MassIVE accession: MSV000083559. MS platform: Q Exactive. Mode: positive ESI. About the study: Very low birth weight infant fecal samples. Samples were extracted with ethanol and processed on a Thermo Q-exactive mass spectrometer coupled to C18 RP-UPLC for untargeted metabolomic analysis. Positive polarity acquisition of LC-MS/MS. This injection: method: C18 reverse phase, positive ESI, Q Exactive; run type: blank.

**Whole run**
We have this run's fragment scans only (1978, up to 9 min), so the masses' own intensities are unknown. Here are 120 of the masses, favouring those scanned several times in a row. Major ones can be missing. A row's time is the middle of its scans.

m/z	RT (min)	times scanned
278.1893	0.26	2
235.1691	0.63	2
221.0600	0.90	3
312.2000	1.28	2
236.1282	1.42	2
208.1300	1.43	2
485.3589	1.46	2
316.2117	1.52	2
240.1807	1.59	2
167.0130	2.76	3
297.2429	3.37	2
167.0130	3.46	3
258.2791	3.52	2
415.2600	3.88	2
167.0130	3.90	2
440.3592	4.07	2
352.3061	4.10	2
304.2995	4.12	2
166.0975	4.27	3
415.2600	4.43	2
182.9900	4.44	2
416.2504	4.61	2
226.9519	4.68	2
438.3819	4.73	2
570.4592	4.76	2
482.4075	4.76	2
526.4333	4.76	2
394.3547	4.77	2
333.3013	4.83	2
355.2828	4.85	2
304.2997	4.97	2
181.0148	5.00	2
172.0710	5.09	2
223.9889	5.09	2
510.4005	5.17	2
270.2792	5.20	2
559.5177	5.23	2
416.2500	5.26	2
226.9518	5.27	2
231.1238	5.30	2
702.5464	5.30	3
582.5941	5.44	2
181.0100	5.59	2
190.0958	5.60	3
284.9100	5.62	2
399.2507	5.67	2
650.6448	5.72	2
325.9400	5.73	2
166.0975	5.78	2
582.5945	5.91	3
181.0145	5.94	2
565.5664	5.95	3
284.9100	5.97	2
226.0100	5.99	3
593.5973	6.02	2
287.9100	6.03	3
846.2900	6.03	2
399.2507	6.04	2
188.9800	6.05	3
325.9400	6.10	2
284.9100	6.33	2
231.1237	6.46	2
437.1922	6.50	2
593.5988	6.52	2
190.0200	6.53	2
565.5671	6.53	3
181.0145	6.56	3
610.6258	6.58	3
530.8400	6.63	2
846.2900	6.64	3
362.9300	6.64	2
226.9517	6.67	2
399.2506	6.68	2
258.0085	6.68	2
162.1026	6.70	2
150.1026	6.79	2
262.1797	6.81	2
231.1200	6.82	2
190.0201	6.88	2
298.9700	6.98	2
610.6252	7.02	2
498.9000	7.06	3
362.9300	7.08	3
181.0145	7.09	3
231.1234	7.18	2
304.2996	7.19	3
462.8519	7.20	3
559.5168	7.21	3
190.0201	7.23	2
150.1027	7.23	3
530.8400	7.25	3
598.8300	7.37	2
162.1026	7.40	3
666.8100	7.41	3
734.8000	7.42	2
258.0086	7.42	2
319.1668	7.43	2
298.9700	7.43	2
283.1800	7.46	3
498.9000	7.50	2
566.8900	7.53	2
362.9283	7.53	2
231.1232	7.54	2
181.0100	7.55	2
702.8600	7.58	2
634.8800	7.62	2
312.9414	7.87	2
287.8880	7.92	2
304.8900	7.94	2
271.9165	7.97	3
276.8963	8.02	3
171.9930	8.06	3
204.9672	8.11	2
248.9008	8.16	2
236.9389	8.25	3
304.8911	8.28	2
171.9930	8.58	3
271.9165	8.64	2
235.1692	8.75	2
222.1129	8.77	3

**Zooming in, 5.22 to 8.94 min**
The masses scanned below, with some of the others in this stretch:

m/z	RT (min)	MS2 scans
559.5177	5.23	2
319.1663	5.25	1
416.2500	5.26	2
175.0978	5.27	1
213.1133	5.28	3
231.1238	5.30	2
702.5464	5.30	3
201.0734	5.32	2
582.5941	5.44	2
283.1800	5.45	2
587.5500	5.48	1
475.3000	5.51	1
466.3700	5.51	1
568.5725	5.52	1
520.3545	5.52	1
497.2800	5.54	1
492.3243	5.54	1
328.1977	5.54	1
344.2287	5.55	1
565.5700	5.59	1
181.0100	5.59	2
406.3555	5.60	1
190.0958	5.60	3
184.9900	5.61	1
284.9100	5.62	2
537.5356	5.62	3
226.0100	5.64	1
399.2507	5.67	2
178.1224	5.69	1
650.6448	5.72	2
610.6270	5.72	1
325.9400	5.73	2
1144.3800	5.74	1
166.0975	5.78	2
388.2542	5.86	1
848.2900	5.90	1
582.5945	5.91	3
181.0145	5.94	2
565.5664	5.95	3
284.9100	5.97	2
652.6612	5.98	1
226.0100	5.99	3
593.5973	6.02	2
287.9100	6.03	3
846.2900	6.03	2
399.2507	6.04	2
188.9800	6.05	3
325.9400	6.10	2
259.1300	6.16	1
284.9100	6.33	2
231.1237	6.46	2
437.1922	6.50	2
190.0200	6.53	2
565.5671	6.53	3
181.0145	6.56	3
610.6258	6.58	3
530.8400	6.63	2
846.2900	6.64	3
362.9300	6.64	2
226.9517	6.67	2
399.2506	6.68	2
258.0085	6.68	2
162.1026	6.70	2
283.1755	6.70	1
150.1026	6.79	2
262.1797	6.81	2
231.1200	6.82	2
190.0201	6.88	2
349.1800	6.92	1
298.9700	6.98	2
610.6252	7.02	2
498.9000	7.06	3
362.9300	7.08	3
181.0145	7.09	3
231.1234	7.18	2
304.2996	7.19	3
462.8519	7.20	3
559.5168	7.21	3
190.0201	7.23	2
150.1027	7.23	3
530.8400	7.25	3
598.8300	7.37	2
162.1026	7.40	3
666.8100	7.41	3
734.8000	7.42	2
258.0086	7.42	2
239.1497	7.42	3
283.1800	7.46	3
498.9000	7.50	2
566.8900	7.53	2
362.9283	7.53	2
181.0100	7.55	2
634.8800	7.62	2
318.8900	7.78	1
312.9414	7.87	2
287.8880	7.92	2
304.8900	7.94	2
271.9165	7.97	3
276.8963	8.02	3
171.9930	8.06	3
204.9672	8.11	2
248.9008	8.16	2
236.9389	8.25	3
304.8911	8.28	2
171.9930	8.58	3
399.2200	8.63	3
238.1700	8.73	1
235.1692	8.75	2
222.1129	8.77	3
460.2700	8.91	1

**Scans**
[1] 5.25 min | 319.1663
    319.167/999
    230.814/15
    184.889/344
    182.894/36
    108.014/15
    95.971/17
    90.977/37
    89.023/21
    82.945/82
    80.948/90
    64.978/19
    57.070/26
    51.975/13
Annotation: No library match. Formula: undetermined. Low-mass fragments fit 89.023 C3H5O3+, 57.070 C4H9+.

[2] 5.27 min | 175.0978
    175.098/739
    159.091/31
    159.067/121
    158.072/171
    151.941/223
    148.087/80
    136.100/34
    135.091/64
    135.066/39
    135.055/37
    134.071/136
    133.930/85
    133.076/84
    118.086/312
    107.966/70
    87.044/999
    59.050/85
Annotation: Tentative composition C9H11N4+.

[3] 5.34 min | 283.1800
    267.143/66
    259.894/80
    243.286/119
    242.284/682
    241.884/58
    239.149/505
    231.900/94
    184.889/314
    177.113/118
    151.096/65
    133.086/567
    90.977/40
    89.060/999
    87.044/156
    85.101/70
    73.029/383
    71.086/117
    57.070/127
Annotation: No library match. Formula: undetermined. Low-mass fragments fit 89.060 C4H9O2+, 85.101 C6H13+, 73.029 C3H5O2+, 71.086 C5H11+, 57.070 C4H9+. Often a marker: 89.060 (polyethylene glycol unit); isomers are possible.

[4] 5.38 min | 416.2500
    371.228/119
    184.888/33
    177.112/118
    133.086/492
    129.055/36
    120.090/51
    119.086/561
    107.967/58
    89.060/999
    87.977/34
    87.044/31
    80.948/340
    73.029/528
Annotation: Ion C17H38NO10+, likely [M+NH4]+ of C17H34O10; structure open.
Chance of each structure for C17H34O10 [M+NH4]+: 0.22 O=COCCOCCOCCOCCOCCOCCOCCOCCO (in silico); 0.78 something else

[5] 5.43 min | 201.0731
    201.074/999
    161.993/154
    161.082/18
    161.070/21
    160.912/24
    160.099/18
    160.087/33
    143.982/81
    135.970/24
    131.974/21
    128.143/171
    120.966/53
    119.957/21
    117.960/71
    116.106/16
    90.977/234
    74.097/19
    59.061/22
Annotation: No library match. Formula: undetermined.

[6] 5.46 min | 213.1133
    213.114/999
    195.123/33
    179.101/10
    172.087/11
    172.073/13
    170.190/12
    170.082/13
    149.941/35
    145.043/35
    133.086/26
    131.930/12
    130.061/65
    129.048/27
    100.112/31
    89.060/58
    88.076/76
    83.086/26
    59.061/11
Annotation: Tentative composition C12H13N4+. This ion alone may not settle the call.

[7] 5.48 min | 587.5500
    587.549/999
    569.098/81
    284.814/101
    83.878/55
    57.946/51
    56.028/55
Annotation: Tentative composition C36H72N2NaO2+. This ion alone may not settle the call.

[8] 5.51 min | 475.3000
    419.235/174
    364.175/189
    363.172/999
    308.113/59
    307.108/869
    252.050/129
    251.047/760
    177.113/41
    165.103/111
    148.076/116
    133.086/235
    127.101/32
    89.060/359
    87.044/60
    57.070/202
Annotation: Ion C28H44O4P+, likely [M+H]+ of C28H43O4P; structure open. Class: Organic phosphoric acids and derivatives.

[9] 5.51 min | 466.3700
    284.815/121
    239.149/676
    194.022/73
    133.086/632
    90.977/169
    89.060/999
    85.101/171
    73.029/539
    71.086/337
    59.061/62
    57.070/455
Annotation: Ion C24H52NO7+, likely [M+NH4]+ of C24H48O7; structure open. Class: Carboxylic acids and derivatives.
Chance of each structure for C24H48O7 [M+NH4]+: 0.07 CCCCCCCCCCCCCC(=O)OCCOCCOCCOCCOCCO; 0.07 CCCCCCCCCCCCCOCCOCCOCCOCCOCCOC=O (in silico); 0.04 CCCCCCCCCCCCOCCOCCOCCOCCOCCOC(C)=O; 0.82 something else

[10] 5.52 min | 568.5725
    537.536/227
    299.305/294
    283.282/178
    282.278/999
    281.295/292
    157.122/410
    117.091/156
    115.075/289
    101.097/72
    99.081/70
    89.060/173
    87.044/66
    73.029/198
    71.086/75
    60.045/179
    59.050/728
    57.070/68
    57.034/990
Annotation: Tentative composition C35H74N3O2+. A better scan would help confirm this.
Chance of each structure for C35H70N2O2 [M+NH4]+: 0.26 N-[2-(hexadecanoylamino)ethyl]heptadecanamide, CCCCCCCCCCCCCCCCC(=O)NCCNC(=O)CCCCCCCCCCCCCCC; 0.74 something else

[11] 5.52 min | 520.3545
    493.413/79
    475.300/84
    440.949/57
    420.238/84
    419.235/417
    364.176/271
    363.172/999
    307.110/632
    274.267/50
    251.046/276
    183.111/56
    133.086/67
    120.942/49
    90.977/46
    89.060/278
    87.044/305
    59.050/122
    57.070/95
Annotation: [M+NH4]+ of C30H47O4P; best candidate, uncertain: bis(2,4-ditert-butylphenyl) ethyl phosphate, CCOP(=O)(Oc1ccc(C(C)(C)C)cc1C(C)(C)C)Oc1ccc(C(C)(C)C)cc1C(C)(C)C.
Chance of each structure for C30H47O4P [M+NH4]+: 0.52 bis(2,4-ditert-butylphenyl) ethyl phosphate, CCOP(=O)(Oc1ccc(C(C)(C)C)cc1C(C)(C)C)Oc1ccc(C(C)(C)C)cc1C(C)(C)C; 0.48 something else

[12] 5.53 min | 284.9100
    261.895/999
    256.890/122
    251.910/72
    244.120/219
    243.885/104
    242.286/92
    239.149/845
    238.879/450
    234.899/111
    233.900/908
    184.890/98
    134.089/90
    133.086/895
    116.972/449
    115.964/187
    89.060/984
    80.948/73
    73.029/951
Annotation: Likely inorganic or metal-containing ion.

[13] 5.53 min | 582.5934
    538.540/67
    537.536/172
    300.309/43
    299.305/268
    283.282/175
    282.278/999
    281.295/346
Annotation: Tentatively N-[2-(hexadecanoylamino)ethyl]octadecanamide, CCCCCCCCCCCCCCCCCC(=O)NCCNC(=O)CCCCCCCCCCCCCCC or a related isomer (C36H72N2O2, [M+NH4]+).

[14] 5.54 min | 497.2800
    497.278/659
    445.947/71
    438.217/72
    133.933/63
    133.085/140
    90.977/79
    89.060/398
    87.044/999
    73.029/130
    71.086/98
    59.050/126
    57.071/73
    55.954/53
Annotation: Appears at about the same time as scan 8, and the two masses fit one molecule, C28H43O4P, as [M+H]+ there and [M+Na]+ here. That would make the ion C28H43NaO4P+.

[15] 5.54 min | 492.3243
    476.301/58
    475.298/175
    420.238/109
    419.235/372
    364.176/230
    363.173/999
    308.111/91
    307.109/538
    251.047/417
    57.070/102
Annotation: Appears at about the same time as scan 8, and together they fit one molecule, C28H43O4P, as [M+H]+ there and [M+NH4]+ here. [M+NH4]+ of C28H43O4P; best candidate, uncertain: bis(2,4-ditert-butylphenyl) hydrogen phosphate, CC(C)(C)c1ccc(OP(=O)(O)Oc2ccc(C(C)(C)C)cc2C(C)(C)C)c(C(C)(C)C)c1. Class: Organic phosphoric acids and derivatives.
Chance of each structure for C28H43O4P [M+NH4]+: 0.64 bis(2,4-ditert-butylphenyl) hydrogen phosphate, CC(C)(C)c1ccc(OP(=O)(O)Oc2ccc(C(C)(C)C)cc2C(C)(C)C)c(C(C)(C)C)c1; 0.04 bis(2,6-ditert-butylphenyl) hydrogen phosphate, CC(C)(C)c1cccc(C(C)(C)C)c1OP(=O)(O)Oc1c(C(C)(C)C)cccc1C(C)(C)C; 0.03 bis(3,5-ditert-butylphenyl) hydrogen phosphate, CC(C)(C)c1cc(OP(=O)(O)Oc2cc(C(C)(C)C)cc(C(C)(C)C)c2)cc(C(C)(C)C)c1; 0.29 something else

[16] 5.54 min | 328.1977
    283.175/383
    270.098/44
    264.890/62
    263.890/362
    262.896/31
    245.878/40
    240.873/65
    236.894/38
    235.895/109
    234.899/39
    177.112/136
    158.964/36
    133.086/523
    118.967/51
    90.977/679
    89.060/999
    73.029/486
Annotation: [M+NH4]+ of C13H26O8, probably O=COCCOCCOCCOCCOCCOCCO. Class: Carboxylic acids and derivatives. A better scan would help confirm this.
Chance of each structure for C13H26O8 [M+NH4]+: 0.70 O=COCCOCCOCCOCCOCCOCCO; 0.30 something else

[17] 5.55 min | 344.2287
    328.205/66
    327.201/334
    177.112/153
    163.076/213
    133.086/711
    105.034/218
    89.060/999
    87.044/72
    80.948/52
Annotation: [M+NH4]+ of C14H30O8, probably heptaethylene glycol, OCCOCCOCCOCCOCCOCCOCCO. Class: Organooxygen compounds.
Chance of each structure for C14H30O8 [M+NH4]+: 0.86 heptaethylene glycol, OCCOCCOCCOCCOCCOCCOCCO; 0.14 something else

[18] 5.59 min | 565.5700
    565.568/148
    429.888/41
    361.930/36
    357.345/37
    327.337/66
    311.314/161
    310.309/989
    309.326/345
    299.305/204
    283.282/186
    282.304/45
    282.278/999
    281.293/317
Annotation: Likely N-[2-(hexadecanoylamino)ethyl]octadecanamide, CCCCCCCCCCCCCCCCCC(=O)NCCNC(=O)CCCCCCCCCCCCCCC or a close isomer (C36H72N2O2, [M+H]+). Class: Fatty Acyls.

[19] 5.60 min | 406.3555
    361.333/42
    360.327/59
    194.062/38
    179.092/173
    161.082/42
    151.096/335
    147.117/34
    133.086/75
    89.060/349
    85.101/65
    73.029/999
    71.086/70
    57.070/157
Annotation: Ion C22H48NO5+, likely [M+NH4]+ of C22H44O5; structure open. A better scan would help confirm this.
Chance of each structure for C22H44O5 [M+NH4]+: 0.12 CCCCCCCCCCCCCCCOCCOCCOCCOC=O (in silico); 0.88 something else

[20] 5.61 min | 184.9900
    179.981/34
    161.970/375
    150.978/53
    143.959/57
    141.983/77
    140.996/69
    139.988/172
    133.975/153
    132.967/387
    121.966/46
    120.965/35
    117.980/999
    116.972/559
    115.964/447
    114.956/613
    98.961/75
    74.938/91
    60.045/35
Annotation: Likely inorganic or metal-containing ion.

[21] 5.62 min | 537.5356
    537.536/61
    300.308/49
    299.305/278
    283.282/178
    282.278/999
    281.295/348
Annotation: Tentatively N-[2-(hexadecanoylamino)ethyl]hexadecanamide, CCCCCCCCCCCCCCCC(=O)NCCNC(=O)CCCCCCCCCCCCCCC or a related isomer (C34H68N2O2, [M+H]+). Class: Fatty Acyls.

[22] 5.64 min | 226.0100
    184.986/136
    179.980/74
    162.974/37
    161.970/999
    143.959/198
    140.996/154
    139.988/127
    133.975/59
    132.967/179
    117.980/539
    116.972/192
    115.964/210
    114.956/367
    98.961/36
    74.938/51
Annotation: Likely inorganic or metal-containing ion.

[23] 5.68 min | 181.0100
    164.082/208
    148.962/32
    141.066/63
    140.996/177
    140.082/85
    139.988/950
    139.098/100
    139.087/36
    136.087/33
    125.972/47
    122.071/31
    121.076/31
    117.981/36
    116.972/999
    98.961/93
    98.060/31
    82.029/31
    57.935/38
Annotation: Likely inorganic or metal-containing ion. A better scan would help confirm this.

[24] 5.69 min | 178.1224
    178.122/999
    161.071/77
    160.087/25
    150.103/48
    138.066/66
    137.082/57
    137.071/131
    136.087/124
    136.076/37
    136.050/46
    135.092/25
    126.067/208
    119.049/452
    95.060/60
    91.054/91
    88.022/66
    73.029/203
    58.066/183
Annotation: Ion C11H16NO+, likely [M+H]+ of C11H15NO; structure open.

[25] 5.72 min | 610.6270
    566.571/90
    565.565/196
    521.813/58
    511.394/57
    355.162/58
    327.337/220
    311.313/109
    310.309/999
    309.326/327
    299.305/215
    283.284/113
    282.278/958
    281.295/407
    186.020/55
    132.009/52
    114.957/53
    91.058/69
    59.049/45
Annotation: Tentative composition C38H80N3O2+. This ion alone may not settle the call.

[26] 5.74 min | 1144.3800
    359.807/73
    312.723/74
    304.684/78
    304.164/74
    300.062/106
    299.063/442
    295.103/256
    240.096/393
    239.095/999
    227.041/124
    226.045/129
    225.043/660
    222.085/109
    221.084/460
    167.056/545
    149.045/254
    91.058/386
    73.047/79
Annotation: Likely siloxane background ion.

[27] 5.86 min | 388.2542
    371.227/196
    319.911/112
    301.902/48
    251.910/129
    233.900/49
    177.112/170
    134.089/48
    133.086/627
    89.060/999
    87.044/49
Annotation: [M+NH4]+ of C16H34O9, probably Octaethylene glycol, OCCOCCOCCOCCOCCOCCOCCOCCO. Class: Organooxygen compounds.
Chance of each structure for C16H34O9 [M+NH4]+: 0.88 Octaethylene glycol, OCCOCCOCCOCCOCCOCCOCCOCCO; 0.12 something else

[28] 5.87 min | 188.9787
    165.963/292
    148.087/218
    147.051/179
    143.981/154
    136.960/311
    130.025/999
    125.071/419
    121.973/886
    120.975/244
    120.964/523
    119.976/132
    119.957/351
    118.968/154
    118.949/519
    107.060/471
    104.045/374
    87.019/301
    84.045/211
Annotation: Likely inorganic or metal-containing ion.

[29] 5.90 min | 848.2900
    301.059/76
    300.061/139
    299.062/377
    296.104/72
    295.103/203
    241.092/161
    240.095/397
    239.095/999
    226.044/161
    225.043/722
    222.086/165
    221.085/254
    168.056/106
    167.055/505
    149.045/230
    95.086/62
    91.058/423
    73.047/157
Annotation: Likely siloxane background ion.

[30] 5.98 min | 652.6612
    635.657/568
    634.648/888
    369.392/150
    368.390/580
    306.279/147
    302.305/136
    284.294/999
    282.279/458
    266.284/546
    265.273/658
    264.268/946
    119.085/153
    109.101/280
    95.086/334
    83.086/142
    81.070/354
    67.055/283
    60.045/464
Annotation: Tentatively the lipid Cer 42:0;O2 (C42H85NO3, [M+H]+).

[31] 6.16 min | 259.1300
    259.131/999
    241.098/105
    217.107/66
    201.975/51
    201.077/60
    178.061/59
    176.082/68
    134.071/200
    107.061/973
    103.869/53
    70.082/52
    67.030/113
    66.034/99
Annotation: Tentative composition C12H15N6O+.

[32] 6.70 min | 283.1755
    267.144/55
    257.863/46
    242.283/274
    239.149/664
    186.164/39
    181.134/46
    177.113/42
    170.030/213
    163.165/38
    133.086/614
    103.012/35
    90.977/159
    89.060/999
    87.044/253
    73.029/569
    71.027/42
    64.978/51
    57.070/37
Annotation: Likely Hexaethylene glycol, OCCOCCOCCOCCOCCOCCO or a close isomer (C12H26O7, [M+H]+). Class: Organooxygen compounds.
Chance of each structure for C12H26O7 [M+H]+: 0.43 Hexaethylene glycol, OCCOCCOCCOCCOCCOCCO; 0.57 something else

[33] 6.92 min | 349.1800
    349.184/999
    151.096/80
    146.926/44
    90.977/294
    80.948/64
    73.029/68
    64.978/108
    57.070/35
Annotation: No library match. Formula: undetermined. Low-mass fragments fit 73.029 C3H5O2+, 57.070 C4H9+.

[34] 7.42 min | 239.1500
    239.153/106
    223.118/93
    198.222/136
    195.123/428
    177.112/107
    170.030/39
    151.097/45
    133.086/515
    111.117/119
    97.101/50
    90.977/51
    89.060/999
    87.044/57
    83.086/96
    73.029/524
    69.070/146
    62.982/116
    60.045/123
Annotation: [M+H]+ of C10H22O6, probably pentaethylene glycol, OCCOCCOCCOCCOCCO. Class: Organooxygen compounds.
Chance of each structure for C10H22O6 [M+H]+: 0.85 pentaethylene glycol, OCCOCCOCCOCCOCCO; 0.15 something else

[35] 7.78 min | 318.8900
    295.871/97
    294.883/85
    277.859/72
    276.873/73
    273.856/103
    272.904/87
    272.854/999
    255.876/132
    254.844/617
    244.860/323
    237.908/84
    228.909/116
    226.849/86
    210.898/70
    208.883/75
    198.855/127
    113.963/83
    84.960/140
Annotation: Likely inorganic or metal-containing ion.

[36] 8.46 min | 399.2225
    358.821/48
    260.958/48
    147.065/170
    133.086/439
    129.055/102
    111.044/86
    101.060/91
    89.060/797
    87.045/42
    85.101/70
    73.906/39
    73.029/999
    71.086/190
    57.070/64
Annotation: Tentative composition C17H35O10+.
Chance of each structure for C17H34O10 [M+H]+: 0.19 O=C(O)CCOCCOCCOCCOCCOCCOCCOCCO; 0.81 something else

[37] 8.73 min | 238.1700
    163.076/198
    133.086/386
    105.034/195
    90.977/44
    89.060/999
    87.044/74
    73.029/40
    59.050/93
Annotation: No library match. Formula: undetermined. Low-mass fragments fit 59.050 C3H7O+.

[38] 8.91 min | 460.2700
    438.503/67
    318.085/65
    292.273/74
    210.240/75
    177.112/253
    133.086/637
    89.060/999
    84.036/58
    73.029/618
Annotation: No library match. Formula: undetermined. Low-mass fragments fit 89.060 C4H9O2+, 73.029 C3H5O2+. Often a marker: 89.060 (polyethylene glycol unit); isomers are possible.

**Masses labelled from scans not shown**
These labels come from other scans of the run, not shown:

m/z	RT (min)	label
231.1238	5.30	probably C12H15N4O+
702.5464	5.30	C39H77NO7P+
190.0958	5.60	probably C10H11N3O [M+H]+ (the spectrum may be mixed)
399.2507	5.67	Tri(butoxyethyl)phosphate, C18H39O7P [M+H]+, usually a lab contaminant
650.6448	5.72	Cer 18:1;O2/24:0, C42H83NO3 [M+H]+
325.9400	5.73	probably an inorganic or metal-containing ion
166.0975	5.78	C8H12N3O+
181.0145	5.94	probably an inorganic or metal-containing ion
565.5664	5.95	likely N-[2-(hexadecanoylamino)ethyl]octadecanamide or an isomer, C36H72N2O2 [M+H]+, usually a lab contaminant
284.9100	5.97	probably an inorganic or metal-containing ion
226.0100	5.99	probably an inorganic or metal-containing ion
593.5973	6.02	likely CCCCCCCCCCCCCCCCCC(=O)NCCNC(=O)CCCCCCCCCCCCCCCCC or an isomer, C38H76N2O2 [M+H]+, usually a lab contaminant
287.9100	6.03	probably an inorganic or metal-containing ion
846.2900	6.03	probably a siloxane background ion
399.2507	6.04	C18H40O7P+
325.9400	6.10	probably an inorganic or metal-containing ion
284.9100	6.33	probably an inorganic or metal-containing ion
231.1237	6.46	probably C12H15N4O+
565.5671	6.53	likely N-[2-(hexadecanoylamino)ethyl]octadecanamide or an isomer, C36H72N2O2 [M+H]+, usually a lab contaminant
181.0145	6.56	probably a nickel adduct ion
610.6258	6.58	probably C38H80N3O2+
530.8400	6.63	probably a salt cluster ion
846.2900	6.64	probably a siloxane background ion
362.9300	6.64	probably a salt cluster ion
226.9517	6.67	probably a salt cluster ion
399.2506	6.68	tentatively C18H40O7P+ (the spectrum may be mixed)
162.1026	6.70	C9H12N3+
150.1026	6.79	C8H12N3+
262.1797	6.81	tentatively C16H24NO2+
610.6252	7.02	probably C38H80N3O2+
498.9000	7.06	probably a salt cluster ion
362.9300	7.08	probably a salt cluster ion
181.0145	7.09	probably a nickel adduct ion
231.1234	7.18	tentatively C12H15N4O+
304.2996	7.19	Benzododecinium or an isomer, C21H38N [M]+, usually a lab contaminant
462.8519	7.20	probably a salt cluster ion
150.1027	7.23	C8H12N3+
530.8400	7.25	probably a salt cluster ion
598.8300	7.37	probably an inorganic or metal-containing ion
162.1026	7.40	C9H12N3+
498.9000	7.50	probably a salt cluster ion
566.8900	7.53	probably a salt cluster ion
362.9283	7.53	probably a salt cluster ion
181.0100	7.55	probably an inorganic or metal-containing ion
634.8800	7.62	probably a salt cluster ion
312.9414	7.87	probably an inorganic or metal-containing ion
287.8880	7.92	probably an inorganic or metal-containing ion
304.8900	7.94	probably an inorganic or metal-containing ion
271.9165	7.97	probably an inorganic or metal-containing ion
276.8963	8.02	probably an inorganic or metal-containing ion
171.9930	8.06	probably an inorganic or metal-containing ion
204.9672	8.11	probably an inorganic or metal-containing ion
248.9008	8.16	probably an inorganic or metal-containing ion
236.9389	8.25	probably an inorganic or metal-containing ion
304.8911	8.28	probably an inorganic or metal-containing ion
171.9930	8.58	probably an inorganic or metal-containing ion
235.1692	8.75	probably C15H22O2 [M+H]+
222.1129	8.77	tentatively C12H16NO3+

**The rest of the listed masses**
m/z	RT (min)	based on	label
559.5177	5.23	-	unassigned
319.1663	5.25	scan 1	unassigned
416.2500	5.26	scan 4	probably C17H34O10 [M+NH4]+
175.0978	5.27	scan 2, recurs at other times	tentatively C9H11N4+ (perhaps background, or a peak's tail)
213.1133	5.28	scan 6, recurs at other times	tentatively C12H13N4+ (perhaps background, or a peak's tail)
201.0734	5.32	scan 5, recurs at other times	unassigned (perhaps background, or a peak's tail)
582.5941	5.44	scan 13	tentatively N-[2-(hexadecanoylamino)ethyl]octadecanamide or an isomer, C36H72N2O2 [M+NH4]+, usually a lab contaminant
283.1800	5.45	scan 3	unassigned
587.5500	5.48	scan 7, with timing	probably [M+Na]+ of the molecule that gives 582.5941 (tentatively N-[2-(hexadecanoylamino)ethyl]octadecanamide or an isomer), usually a lab contaminant
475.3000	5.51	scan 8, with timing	probably [M+H]+ of the molecule that gives 492.3243 (C28H43O4P), usually a lab contaminant
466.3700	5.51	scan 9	probably C24H48O7 [M+NH4]+
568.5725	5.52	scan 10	tentatively C35H74N3O2+
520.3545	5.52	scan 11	tentatively bis(2,4-ditert-butylphenyl) ethyl phosphate, C30H47O4P [M+NH4]+, usually a lab contaminant
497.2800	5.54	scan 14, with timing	probably [M+Na]+ of the molecule that gives 492.3243 (C28H43O4P), usually a lab contaminant
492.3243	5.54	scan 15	tentatively bis(2,4-ditert-butylphenyl) hydrogen phosphate, C28H43O4P [M+NH4]+, usually a lab contaminant
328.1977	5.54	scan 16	likely O=COCCOCCOCCOCCOCCOCCO, C13H26O8 [M+NH4]+, usually a lab contaminant
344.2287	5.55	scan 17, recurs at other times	likely heptaethylene glycol, C14H30O8 [M+NH4]+, usually a lab contaminant (perhaps background, or a peak's tail)
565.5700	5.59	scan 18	likely N-[2-(hexadecanoylamino)ethyl]octadecanamide or an isomer, C36H72N2O2 [M+H]+, usually a lab contaminant
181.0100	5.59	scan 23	probably an inorganic or metal-containing ion
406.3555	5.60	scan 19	probably C22H44O5 [M+NH4]+
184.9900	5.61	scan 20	probably an inorganic or metal-containing ion
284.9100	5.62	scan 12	probably an inorganic or metal-containing ion
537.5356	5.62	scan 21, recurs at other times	tentatively N-[2-(hexadecanoylamino)ethyl]hexadecanamide or an isomer, C34H68N2O2 [M+H]+, usually a lab contaminant (perhaps background, or a peak's tail)
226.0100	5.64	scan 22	probably an inorganic or metal-containing ion
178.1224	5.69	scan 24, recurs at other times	probably C11H15NO [M+H]+ (perhaps background, or a peak's tail)
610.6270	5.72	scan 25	tentatively C38H80N3O2+
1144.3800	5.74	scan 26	probably a siloxane background ion
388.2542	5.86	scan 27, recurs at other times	likely Octaethylene glycol, C16H34O9 [M+NH4]+, usually a lab contaminant (perhaps background, or a peak's tail)
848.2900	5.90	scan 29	probably a siloxane background ion
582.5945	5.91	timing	probably [M+NH4]+ of the molecule that gives 565.5664 (likely N-[2-(hexadecanoylamino)ethyl]octadecanamide or an isomer), usually a lab contaminant
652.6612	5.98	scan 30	tentatively Cer 42:0;O2, C42H85NO3 [M+H]+
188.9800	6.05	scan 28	probably an inorganic or metal-containing ion
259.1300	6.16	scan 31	tentatively C12H15N6O+
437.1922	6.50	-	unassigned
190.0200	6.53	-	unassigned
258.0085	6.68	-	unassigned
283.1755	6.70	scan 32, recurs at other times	likely Hexaethylene glycol or an isomer, C12H26O7 [M+H]+, usually a lab contaminant (perhaps background, or a peak's tail)
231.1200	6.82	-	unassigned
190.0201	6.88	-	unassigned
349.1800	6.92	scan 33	unassigned
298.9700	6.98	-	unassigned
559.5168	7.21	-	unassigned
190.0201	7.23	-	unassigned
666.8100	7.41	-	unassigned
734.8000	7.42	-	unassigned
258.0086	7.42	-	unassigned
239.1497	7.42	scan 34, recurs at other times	likely pentaethylene glycol, C10H22O6 [M+H]+, usually a lab contaminant (perhaps background, or a peak's tail)
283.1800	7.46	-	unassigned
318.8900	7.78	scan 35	probably an inorganic or metal-containing ion
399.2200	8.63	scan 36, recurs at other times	tentatively C17H35O10+ (perhaps background, or a peak's tail)
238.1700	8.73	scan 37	unassigned
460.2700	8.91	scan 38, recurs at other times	unassigned (perhaps background, or a peak's tail)

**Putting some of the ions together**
- At 5.44 min, 2 masses probably come from one molecule, tentatively N-[2-(hexadecanoylamino)ethyl]octadecanamide or an isomer (C36H72N2O2), usually a lab contaminant: 582.5941 [M+NH4]+ and 587.5500 [M+Na]+.
- At 5.54 min, 3 masses probably come from one molecule, tentatively bis(2,4-ditert-butylphenyl) hydrogen phosphate (C28H43O4P), usually a lab contaminant: 492.3243 [M+NH4]+, 475.3000 [M+H]+ and 497.2800 [M+Na]+.
- At 5.95 min, 2 masses probably come from one molecule, likely N-[2-(hexadecanoylamino)ethyl]octadecanamide or an isomer (C36H72N2O2), usually a lab contaminant: 565.5664 [M+H]+ and 582.5945 [M+NH4]+.